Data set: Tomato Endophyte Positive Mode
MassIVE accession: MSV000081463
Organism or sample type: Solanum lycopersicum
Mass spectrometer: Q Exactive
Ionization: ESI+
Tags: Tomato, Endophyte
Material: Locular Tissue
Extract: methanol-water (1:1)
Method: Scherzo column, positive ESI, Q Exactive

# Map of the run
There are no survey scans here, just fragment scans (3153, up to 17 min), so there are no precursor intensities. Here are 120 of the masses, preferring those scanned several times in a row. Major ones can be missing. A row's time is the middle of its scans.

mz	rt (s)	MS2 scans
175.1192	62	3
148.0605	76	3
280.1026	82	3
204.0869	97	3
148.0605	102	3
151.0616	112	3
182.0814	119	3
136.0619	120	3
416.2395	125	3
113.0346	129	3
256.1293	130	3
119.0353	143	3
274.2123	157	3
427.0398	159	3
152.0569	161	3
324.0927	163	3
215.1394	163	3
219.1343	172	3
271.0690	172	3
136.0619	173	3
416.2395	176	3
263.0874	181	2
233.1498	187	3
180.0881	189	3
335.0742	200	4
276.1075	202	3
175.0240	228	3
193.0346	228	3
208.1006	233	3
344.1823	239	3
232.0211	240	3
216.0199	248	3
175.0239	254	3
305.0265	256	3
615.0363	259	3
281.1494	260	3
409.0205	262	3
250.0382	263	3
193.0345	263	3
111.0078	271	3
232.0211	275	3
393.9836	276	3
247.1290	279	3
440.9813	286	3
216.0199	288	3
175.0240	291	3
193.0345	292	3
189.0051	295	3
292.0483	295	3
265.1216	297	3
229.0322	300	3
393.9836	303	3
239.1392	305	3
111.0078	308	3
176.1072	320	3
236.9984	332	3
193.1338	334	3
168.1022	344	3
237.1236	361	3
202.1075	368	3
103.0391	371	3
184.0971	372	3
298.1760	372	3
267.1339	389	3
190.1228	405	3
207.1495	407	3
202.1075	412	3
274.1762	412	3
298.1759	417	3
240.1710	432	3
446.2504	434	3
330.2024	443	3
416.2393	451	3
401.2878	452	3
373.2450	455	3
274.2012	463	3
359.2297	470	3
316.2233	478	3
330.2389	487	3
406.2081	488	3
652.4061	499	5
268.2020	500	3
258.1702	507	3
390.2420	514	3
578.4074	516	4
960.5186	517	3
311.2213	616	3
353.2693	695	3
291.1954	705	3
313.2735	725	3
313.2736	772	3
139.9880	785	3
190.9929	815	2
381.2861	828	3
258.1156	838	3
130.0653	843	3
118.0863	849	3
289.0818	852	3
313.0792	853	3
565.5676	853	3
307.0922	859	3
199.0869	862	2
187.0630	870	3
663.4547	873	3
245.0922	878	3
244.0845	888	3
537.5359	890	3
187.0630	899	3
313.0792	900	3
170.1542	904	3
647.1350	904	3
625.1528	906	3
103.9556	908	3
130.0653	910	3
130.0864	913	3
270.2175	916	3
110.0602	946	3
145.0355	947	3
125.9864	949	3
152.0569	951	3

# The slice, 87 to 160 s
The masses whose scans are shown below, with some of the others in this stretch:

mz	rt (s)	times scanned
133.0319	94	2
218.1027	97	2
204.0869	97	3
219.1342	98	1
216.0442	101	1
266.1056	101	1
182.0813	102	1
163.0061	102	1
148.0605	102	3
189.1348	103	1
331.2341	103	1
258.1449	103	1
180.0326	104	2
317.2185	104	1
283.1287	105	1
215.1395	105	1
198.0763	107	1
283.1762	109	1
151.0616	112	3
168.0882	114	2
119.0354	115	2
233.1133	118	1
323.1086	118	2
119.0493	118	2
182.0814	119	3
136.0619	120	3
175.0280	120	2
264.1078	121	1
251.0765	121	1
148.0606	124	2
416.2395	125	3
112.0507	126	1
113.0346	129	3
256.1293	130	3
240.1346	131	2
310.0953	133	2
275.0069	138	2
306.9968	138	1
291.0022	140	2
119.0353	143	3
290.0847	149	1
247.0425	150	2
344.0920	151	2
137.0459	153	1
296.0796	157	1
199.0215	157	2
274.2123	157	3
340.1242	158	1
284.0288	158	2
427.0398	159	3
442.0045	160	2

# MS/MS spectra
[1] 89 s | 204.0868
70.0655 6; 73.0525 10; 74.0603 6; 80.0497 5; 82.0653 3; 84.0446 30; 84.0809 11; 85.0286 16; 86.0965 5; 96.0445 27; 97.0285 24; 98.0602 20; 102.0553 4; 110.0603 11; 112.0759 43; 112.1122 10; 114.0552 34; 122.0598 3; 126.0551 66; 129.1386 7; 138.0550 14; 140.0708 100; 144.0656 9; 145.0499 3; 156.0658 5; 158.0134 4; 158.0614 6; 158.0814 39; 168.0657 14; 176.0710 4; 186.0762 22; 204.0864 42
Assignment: [M+H]+ of C8H13NO5; best candidate, uncertain: 2-(2-oxopropylamino)pentanedioic acid, CC(=O)CNC(CCC(=O)O)C(=O)O. Class: Carboxylic acids and derivatives.
Ranked candidates for C8H13NO5 [M+H]+:
- 2-(2-oxopropylamino)pentanedioic acid, CC(=O)CNC(CCC(=O)O)C(=O)O (0.58)
- none of these (0.42)
Annotated peaks:
- 204.0864 C8H14NO5+ (precursor)
- 186.0762 C8H12NO4+ loss of H2O
- 168.0657 C8H10NO3+ loss of 2 H2O
- 158.0814 C7H12NO3+ loss of CH2O2
- 156.0658 C7H10NO3+ loss of CH4O2
- 144.0656 C6H10NO3+ loss of C2H4O2
- 140.0708 C7H10NO2+ loss of CH2O2 + H2O
- 138.0550 C7H8NO2+
- 126.0551 C6H8NO2+ loss of C2H6O3
- 114.0552 C5H8NO2+ loss of C3H6O3
- 112.0759 C6H10NO+ loss of C2H4O4
- 110.0603 C6H8NO+ loss of C2H6O4
- 98.0602 C5H8NO+ loss of C3H6O4
- 97.0285 C5H5O2+ loss of C3H9NO3
- 96.0445 C5H6NO+ loss of C3H8O4
- 86.0965 C5H12N+ loss of C3H2O5
- 85.0286 C4H5O2+ loss of C4H9NO3
- 84.0809 C5H10N+ loss of C3H4O5
- 84.0446 C4H6NO+ loss of C4H8O4
- 80.0497 C5H6N+ loss of C3H8O5
- 74.0603 C3H8NO+ loss of C5H6O4
- 70.0655 C4H8N+ loss of C4H6O5

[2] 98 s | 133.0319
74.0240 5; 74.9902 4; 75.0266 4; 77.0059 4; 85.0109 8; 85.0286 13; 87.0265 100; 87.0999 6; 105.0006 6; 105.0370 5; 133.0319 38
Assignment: C5H9O2S+; most likely C5H8O2S as [M+H]+. No structure assigned.
Ranked candidates for C5H8O2S [M+H]+:
- 3-methylsulfanyloxolan-2-one, CSC1CCOC1=O (0.31)
- none of these (0.69)
Annotated peaks:
- 133.0319 C5H9O2S+ (precursor)
- 105.0370 C4H9OS+ loss of CO
- 105.0006 C3H5O2S+ loss of C2H4
- 87.0265 C4H7S+ loss of CH2O2
- 85.0286 C4H5O2+ loss of CH4S
- 85.0109 C4H5S+ loss of CH4O2
- 75.0266 C3H7S+ loss of C2H2O2

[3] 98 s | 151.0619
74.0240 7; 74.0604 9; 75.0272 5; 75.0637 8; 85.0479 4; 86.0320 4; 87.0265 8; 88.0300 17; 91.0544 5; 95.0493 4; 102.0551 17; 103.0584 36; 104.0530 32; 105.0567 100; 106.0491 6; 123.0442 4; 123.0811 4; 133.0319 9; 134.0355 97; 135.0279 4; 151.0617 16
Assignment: Composition C5H12NO2S+; not identified further. The selected precursor is its M+1 isotope peak.

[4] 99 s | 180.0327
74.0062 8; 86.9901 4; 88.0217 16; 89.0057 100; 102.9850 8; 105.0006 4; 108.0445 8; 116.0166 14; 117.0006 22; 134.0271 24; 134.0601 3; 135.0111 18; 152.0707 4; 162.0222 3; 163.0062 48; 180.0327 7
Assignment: [M+H]+, C5H9NO4S, NC(CSCC(=O)O)C(=O)O, S-carboxymethyl-l-cysteine [level 2].
Annotated peaks:
- 180.0327 C5H10NO4S+ (precursor)
- 163.0062 C5H7O4S+ loss of NH3
- 162.0222 C5H8NO3S+ loss of H2O
- 135.0111 C4H7O3S+ loss of CH3NO
- 134.0271 C4H8NO2S+ loss of CH2O2
- 117.0006 C4H5O2S+ loss of CH5NO2
- 116.0166 C4H6NOS+ loss of CH2O2 + H2O
- 105.0006 C3H5O2S+ loss of C2H5NO2
- 102.9850 C3H3O2S+ loss of C2H7NO2
- 89.0057 C3H5OS+ loss of C2H5NO3
- 88.0217 C3H6NS+ loss of C2H4O4
- 86.9901 C3H3OS+ loss of C2H7NO3
- 74.0062 C2H4NS+ loss of C3H6O4

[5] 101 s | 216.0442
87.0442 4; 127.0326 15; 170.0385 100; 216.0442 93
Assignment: C7H10N3O3S+; most likely C7H9N3O3S as [M+H]+. No structure assigned. Class: Carboxylic acids and derivatives.
Ranked candidates for C7H9N3O3S [M+H]+:
- O=C(O)C(CS)Nc1ccnc(=O)[nH]1 (in silico) (0.19)
- NC(=O)N1CC1C1=NC(C(=O)O)CS1 (0.07)
- none of these (0.74)
Annotated peaks:
- 216.0442 C7H10N3O3S+ (precursor)
- 170.0385 C6H8N3OS+ loss of CH2O2
- 127.0326 C5H7N2S+ loss of C2H3NO3
- 87.0442 C4H7O2+ loss of C3H3N3OS

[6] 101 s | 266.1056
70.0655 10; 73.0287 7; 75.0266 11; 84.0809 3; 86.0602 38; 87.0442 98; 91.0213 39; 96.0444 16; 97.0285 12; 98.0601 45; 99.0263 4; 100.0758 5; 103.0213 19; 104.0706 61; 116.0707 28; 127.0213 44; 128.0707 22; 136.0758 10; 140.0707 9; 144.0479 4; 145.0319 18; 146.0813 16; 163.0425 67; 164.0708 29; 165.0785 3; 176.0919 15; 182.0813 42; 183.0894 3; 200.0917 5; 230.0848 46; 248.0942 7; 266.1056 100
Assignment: C10H20NO5S+; most likely C10H19NO5S as [M+H]+. No structure assigned.
Annotated peaks:
- 266.1056 C10H20NO5S+ (precursor)
- 230.0848 C10H16NO3S+ loss of 2 H2O
- 200.0917 C9H14NO4+
- 182.0813 C9H12NO3+
- 176.0919 C7H14NO4+ loss of C3H6OS
- 164.0708 C9H10NO2+
- 163.0425 C6H11O3S+ loss of C4H9NO2
- 146.0813 C6H12NO3+ loss of C4H8O2S
- 145.0319 C6H9O2S+ loss of C4H11NO3
- 140.0707 C7H10NO2+
- 136.0758 C8H10NO+
- 128.0707 C6H10NO2+ loss of C4H10O3S
- 127.0213 C6H7OS+
- 116.0707 C5H10NO2+ loss of C5H10O3S
- 104.0706 C4H10NO2+ loss of C6H10O3S
- 103.0213 C4H7OS+ loss of C6H13NO4
- 100.0758 C5H10NO+ loss of C5H10O4S
- 99.0263 C5H7S+ loss of C5H13NO5
- 98.0601 C5H8NO+ loss of C5H12O4S
- 97.0285 C5H5O2+
- 96.0444 C5H6NO+
- 91.0213 C3H7OS+ loss of C7H13NO4
- 87.0442 C4H7O2+ loss of C6H13NO3S
- 86.0602 C4H8NO+ loss of C6H12O4S
- 75.0266 C3H7S+ loss of C7H13NO5
- 73.0287 C3H5O2+ loss of C7H15NO3S
- 70.0655 C4H8N+ loss of C6H12O5S

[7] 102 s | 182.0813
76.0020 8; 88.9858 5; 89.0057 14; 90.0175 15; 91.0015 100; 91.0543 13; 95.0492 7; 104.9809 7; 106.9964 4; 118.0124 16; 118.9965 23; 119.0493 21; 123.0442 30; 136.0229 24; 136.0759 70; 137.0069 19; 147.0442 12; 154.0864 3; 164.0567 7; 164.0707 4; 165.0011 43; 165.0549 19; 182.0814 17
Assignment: Composition C9H12NO3+; not identified further. Much of the strong signal is not assigned to this ion.

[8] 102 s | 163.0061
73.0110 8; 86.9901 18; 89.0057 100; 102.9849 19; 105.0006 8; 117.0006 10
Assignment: Elutes with scan 4, and together they fit one molecule, C5H9NO4S, as [M+H]+ there and [M+H-NH3]+ here. So this ion is probably C5H7O4S+.
Annotated peaks:
- 117.0006 C4H5O2S+ loss of CH2O2
- 105.0006 C3H5O2S+ loss of C2H2O2
- 102.9849 C3H3O2S+ loss of C2H4O2
- 89.0057 C3H5OS+ loss of C2H2O3
- 86.9901 C3H3OS+ loss of C2H4O3
- 73.0110 C3H5S+ loss of C2H2O4

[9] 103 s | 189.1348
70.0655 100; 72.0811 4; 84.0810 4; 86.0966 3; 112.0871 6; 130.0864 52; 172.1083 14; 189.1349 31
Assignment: [M+H]+ of C7H16N4O2. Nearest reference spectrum Arginine methyl ester, COC(=O)C(N)CCCNC(=N)N; the fit is partial, so an isomer is as likely.
Annotated peaks:
- 189.1349 C7H17N4O2+ (precursor)
- 172.1083 C7H14N3O2+ loss of NH3
- 130.0864 C6H12NO2+ loss of CH5N3
- 112.0871 C5H10N3+ loss of C2H7NO2
- 70.0655 C4H8N+ loss of C3H9N3O2

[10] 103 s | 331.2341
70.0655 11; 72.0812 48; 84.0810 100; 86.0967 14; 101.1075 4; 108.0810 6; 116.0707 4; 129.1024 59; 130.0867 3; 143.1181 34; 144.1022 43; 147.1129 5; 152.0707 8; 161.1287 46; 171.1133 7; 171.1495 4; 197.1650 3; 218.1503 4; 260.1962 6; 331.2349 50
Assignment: C15H31N4O4+; most likely C15H30N4O4 as [M+H]+. No structure assigned.
Annotated peaks:
- 331.2349 C15H31N4O4+ (precursor)
- 260.1962 C12H26N3O3+ loss of C3H5NO
- 218.1503 C9H20N3O3+ loss of C6H11NO
- 171.1495 C9H19N2O+ loss of C6H12N2O3
- 171.1133 C8H15N2O2+ loss of C7H16N2O2
- 161.1287 C7H17N2O2+ loss of C8H14N2O2
- 152.0707 C8H10NO2+
- 147.1129 C6H15N2O2+ loss of C9H16N2O2
- 144.1022 C7H14NO2+ loss of C8H17N3O2
- 143.1181 C7H15N2O+ loss of C8H16N2O3
- 129.1024 C6H13N2O+
- 116.0707 C5H10NO2+
- 108.0810 C7H10N+
- 86.0967 C5H12N+
- 84.0810 C5H10N+
- 72.0812 C4H10N+
- 70.0655 C4H8N+

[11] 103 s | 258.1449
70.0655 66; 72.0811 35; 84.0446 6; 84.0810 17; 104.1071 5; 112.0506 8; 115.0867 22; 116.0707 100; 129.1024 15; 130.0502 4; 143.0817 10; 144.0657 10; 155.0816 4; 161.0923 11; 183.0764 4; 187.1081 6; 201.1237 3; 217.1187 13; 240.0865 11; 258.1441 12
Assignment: C11H20N3O4+; most likely C11H19N3O4 as [M+H]+. No structure assigned.
Ranked candidates for C11H19N3O4 [M+H]+:
- Ala-Ala-Pro, CC(N)C(=O)NC(C)C(=O)N1CCCC1C(=O)O (0.14)
- none of these (0.86)
Annotated peaks:
- 258.1441 C11H20N3O4+ (precursor)
- 217.1187 C9H17N2O4+ loss of C2H3N
- 187.1081 C8H15N2O3+ loss of C3H5NO
- 183.0764 C8H11N2O3+ loss of C3H9NO
- 161.0923 C6H13N2O3+ loss of C5H7NO
- 144.0657 C6H10NO3+ loss of C5H10N2O
- 143.0817 C6H11N2O2+ loss of C5H9NO2
- 129.1024 C6H13N2O+ loss of C5H7NO3
- 116.0707 C5H10NO2+ loss of C6H10N2O2
- 115.0867 C5H11N2O+ loss of C6H9NO3
- 112.0506 C4H6N3O+ loss of C7H14O3
- 104.1071 C5H14NO+ loss of C6H6N2O3
- 84.0810 C5H10N+ loss of C6H10N2O4
- 84.0446 C4H6NO+ loss of C7H14N2O3
- 72.0811 C4H10N+ loss of C7H10N2O4
- 70.0655 C4H8N+ loss of C7H12N2O4

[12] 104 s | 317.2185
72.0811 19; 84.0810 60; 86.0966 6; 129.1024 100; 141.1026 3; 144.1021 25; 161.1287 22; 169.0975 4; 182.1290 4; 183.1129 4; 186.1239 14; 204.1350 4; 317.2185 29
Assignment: C14H29N4O4+; most likely C14H28N4O4 as [M+H]+. No structure assigned.
Annotated peaks:
- 317.2185 C14H29N4O4+ (precursor)
- 186.1239 C8H16N3O2+ loss of C6H13NO2
- 183.1129 C9H15N2O2+ loss of C5H14N2O2
- 161.1287 C7H17N2O2+ loss of C7H12N2O2
- 144.1021 C7H14NO2+ loss of C7H15N3O2
- 129.1024 C6H13N2O+ loss of C8H16N2O3
- 86.0966 C5H12N+
- 84.0810 C5H10N+
- 72.0811 C4H10N+

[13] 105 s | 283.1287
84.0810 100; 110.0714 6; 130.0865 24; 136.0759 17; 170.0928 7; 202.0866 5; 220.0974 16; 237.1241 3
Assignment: C13H19N2O5+; most likely C13H18N2O5 as [M+H]+. No structure assigned.
Annotated peaks:
- 220.0974 C12H14NO3+ loss of CH5NO2
- 202.0866 C12H12NO2+
- 136.0759 C8H10NO+ loss of C5H9NO4
- 130.0865 C6H12NO2+ loss of C7H7NO3
- 84.0810 C5H10N+ loss of C8H9NO5

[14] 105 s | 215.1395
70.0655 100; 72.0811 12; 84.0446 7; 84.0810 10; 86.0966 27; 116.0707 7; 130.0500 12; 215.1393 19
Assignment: Level 2: H-Pro-Val-OH | C10H18N2O3 | [M+H]+ | CC(C)C(NC(=O)C1CCCN1)C(=O)O.
Annotated peaks:
- 215.1393 C10H19N2O3+ (precursor)
- 116.0707 C5H10NO2+ loss of C5H9NO
- 86.0966 C5H12N+ loss of C5H7NO3
- 84.0810 C5H10N+ loss of C5H9NO3
- 84.0446 C4H6NO+ loss of C6H13NO2
- 72.0811 C4H10N+ valine immonium
- 70.0655 C4H8N+ pyrrolinium (proline/pyrrolidine immonium)

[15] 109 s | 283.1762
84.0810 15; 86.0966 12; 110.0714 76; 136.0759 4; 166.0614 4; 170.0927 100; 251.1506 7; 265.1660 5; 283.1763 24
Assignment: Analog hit: Histidinyl-Leucine | CC(C)CC(NC(=O)C(N)Cc1c[nH]cn1)C(=O)O | [M+H]+ | delta +14.0157 | +CH2. 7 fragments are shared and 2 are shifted. Ion C13H23N4O3+, neutral C13H22N4O3. Treat the relationship as a lead only.
Annotated peaks:
- 283.1763 C13H23N4O3+ (precursor)
- 265.1660 C13H21N4O2+ loss of H2O
- 251.1506 C12H19N4O2+ loss of CH4O
- 170.0927 C7H12N3O2+ loss of C6H11NO
- 166.0614 C7H8N3O2+ loss of C6H15NO
- 136.0759 C8H10NO+ loss of C5H13N3O2
- 110.0714 C5H8N3+ loss of C8H15NO3
- 86.0966 C5H12N+ loss of C8H11N3O3
- 84.0810 C5H10N+ loss of C8H13N3O3

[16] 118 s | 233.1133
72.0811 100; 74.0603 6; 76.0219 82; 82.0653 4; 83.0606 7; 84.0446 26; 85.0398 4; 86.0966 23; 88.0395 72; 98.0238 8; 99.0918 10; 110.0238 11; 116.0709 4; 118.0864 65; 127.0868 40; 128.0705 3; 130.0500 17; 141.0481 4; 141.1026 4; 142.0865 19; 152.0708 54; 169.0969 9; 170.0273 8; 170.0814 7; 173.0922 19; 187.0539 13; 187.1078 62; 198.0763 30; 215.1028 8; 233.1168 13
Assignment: C9H17N2O5+; most likely C9H16N2O5 as [M+H]+. No structure assigned.
Ranked candidates for C9H16N2O5 [M+H]+:
- Aspartyl-Valine, CC(C)C(NC(=O)C(N)CC(=O)O)C(=O)O (0.18)
- none of these (0.82)
Annotated peaks:
- 215.1028 C9H15N2O4+ loss of H2O
- 198.0763 C9H12NO4+ loss of H2O + NH3
- 187.1078 C8H15N2O3+ loss of CH2O2
- 173.0922 C7H13N2O3+ loss of C2H4O2
- 170.0814 C8H12NO3+ loss of CH5NO2
- 169.0969 C8H13N2O2+ loss of CH2O2 + H2O
- 152.0708 C8H10NO2+
- 142.0865 C7H12NO2+ loss of C2H5NO3
- 130.0500 C5H8NO3+ loss of C4H9NO2
- 127.0868 C6H11N2O+ loss of C3H6O4
- 118.0864 C5H12NO2+ loss of C4H5NO3
- 110.0238 C5H4NO2+
- 99.0918 C5H11N2+ loss of C4H6O5
- 98.0238 C4H4NO2+ loss of C5H13NO3
- 88.0395 C3H6NO2+ loss of C6H11NO3
- 86.0966 C5H12N+ loss of C4H5NO5
- 84.0446 C4H6NO+ loss of C5H11NO4
- 83.0606 C4H7N2+ loss of C5H10O5
- 74.0603 C3H8NO+ loss of C6H9NO4
- 72.0811 C4H10N+ loss of C5H7NO5

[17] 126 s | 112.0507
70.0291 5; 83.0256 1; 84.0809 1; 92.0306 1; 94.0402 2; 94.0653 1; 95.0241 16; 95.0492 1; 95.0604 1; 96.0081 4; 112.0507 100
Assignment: C4H6N3O+; most likely C4H5N3O as [M+H]+. No structure assigned.
Ranked candidates for C4H5N3O [M+H]+:
- Isocytosine, Nc1nc(=O)cc[nH]1 (0.32)
- Cytosine, N=c1ccnc(O)[nH]1 (0.09)
- none of these (0.59)
Annotated peaks:
- 112.0507 C4H6N3O+ (precursor)
- 95.0241 C4H3N2O+ loss of NH3
- 94.0402 C4H4N3+ loss of H2O
- 70.0291 C3H4NO+ loss of CH2N2

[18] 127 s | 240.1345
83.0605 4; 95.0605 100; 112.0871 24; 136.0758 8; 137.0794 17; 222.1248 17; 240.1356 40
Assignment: C11H18N3O3+; most likely C11H17N3O3 as [M+H]+. No structure assigned.
Annotated peaks:
- 240.1356 C11H18N3O3+ (precursor)
- 222.1248 C11H16N3O2+ loss of H2O
- 136.0758 C8H10NO+ loss of C3H8N2O2
- 112.0871 C5H10N3+ loss of C6H8O3
- 95.0605 C5H7N2+ loss of C6H11NO3

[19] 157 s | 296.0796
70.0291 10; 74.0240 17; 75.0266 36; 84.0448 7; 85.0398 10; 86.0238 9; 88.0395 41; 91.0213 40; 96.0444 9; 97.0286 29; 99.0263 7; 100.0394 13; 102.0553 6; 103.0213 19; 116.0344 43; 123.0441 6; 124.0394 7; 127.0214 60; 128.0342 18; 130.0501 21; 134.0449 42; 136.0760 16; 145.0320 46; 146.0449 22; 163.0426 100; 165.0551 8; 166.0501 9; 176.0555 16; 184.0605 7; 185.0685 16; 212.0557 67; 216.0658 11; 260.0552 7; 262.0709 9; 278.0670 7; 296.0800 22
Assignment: Formula candidates: C10H18NO7S+, score 0.88. The first would be C10H17NO7S as [M+H]+. Under C10H18NO7S+: fragment formulas: 212.0557 C9H10NO5+, 184.0605 C8H10NO4+, 176.0555 C6H10NO5+, 166.0501 C8H8NO3+, 165.0551 C9H9O3+, 163.0426 C6H11O3S+, 146.0449 C5H8NO4+, 145.0320 C6H9O2S+, 136.0760 C8H10NO+, 134.0449 C4H8NO4+, 130.0501 C5H8NO3+, 128.0342 C5H6NO3+, 127.0214 C6H7OS+, 124.0394 C6H6NO2+, 123.0441 C7H7O2+, 116.0344 C4H6NO3+, 103.0213 C4H7OS+, 102.0553 C4H8NO2+, 100.0394 C4H6NO2+, 99.0263 C5H7S+, 97.0286 C5H5O2+, 96.0444 C5H6NO+, 91.0213 C3H7OS+, 88.0395 C3H6NO2+, 86.0238 C3H4NO2+, 84.0448 C4H6NO+, 75.0266 C3H7S+, 74.0240 C2H4NO2+, 70.0291 C3H4NO+.

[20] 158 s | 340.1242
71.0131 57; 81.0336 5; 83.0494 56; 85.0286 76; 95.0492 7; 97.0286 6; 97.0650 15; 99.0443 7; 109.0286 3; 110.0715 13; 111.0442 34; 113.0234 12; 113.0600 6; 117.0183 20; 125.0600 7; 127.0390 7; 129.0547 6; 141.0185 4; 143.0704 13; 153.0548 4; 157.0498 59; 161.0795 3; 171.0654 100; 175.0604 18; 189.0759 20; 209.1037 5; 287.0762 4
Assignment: C12H22NO10+; most likely C12H18O10 as [M+NH4]+. No structure assigned.
Ranked candidates for C12H18O10 [M+NH4]+:
- Lepidimoic acid, CC1OC(O)C(OC2OC(C(=O)O)=CC(O)C2O)C(O)C1O (0.17)
- CC(O)C(O)C(O)C(C=O)OC1OC(C(=O)O)=CC(O)C1O (0.03)
- none of these (0.80)
Annotated peaks:
- 189.0759 C8H13O5+ loss of C4H9NO5
- 175.0604 C7H11O5+ loss of C5H11NO5
- 171.0654 C8H11O4+ loss of C4H11NO6
- 157.0498 C7H9O4+ loss of C5H13NO6
- 153.0548 C8H9O3+
- 143.0704 C7H11O3+ loss of C5H11NO7
- 141.0185 C6H5O4+
- 129.0547 C6H9O3+
- 127.0390 C6H7O3+
- 125.0600 C7H9O2+
- 117.0183 C4H5O4+
- 113.0600 C6H9O2+
- 113.0234 C5H5O3+
- 111.0442 C6H7O2+
- 99.0443 C5H7O2+
- 97.0650 C6H9O+
- 97.0286 C5H5O2+
- 95.0492 C6H7O+
- 85.0286 C4H5O2+
- 83.0494 C5H7O+
- 81.0336 C5H5O+
- 71.0131 C3H3O2+

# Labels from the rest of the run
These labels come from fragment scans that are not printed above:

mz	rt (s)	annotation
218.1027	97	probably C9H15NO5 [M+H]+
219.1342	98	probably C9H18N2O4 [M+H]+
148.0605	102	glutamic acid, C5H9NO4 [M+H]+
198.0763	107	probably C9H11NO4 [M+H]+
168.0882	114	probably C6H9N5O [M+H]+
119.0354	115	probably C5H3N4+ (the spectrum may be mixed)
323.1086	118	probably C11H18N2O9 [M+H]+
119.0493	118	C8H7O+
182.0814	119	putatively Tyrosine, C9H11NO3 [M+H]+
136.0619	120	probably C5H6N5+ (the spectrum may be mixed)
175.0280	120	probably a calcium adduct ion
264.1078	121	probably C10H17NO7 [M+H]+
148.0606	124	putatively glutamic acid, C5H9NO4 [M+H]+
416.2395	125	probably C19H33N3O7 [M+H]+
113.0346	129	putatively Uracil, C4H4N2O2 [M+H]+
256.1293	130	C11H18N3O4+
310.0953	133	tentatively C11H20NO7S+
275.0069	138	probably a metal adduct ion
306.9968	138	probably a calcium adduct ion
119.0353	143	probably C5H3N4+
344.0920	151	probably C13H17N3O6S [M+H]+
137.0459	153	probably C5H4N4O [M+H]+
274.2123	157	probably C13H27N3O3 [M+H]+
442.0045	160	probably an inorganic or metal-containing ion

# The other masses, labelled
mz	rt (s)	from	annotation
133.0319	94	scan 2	probably C5H8O2S [M+H]+
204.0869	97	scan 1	tentatively 2-(2-oxopropylamino)pentanedioic acid, C8H13NO5 [M+H]+
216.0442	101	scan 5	probably C7H9N3O3S [M+H]+
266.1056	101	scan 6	probably C10H19NO5S [M+H]+
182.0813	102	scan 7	probably C9H12NO3+ (the spectrum may be mixed)
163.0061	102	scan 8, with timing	probably [M+H-NH3]+ of the molecule that gives 180.0326 (putatively S-carboxymethyl-l-cysteine)
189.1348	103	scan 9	tentatively Arginine methyl ester or an isomer, C7H16N4O2 [M+H]+
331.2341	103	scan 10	probably C15H30N4O4 [M+H]+
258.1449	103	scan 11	probably C11H19N3O4 [M+H]+
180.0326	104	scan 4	putatively S-carboxymethyl-l-cysteine, C5H9NO4S [M+H]+
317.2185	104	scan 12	probably C14H28N4O4 [M+H]+
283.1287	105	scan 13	probably C13H18N2O5 [M+H]+
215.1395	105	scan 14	putatively H-Pro-Val-OH, C10H18N2O3 [M+H]+
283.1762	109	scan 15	probably C13H22N4O3 [M+H]+
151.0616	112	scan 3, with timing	probably [M+H-NH3]+ of the molecule that gives 168.0882 (C6H9N5O)
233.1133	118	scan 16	probably C9H16N2O5 [M+H]+
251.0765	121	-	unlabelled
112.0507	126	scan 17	probably C4H5N3O [M+H]+
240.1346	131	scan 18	probably C11H17N3O3 [M+H]+
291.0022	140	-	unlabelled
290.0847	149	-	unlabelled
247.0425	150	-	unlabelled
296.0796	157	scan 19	unlabelled
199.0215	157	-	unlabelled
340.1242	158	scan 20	probably C12H18O10 [M+NH4]+
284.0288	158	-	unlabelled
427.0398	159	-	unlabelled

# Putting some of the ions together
- At 104 s, 2 masses probably come from one molecule, putatively S-carboxymethyl-l-cysteine (C5H9NO4S): 180.0326 [M+H]+ and 163.0061 [M+H-NH3]+.
- At 114 s, 2 masses probably come from one molecule, C6H9N5O: 168.0882 [M+H]+ and 151.0616 [M+H-NH3]+.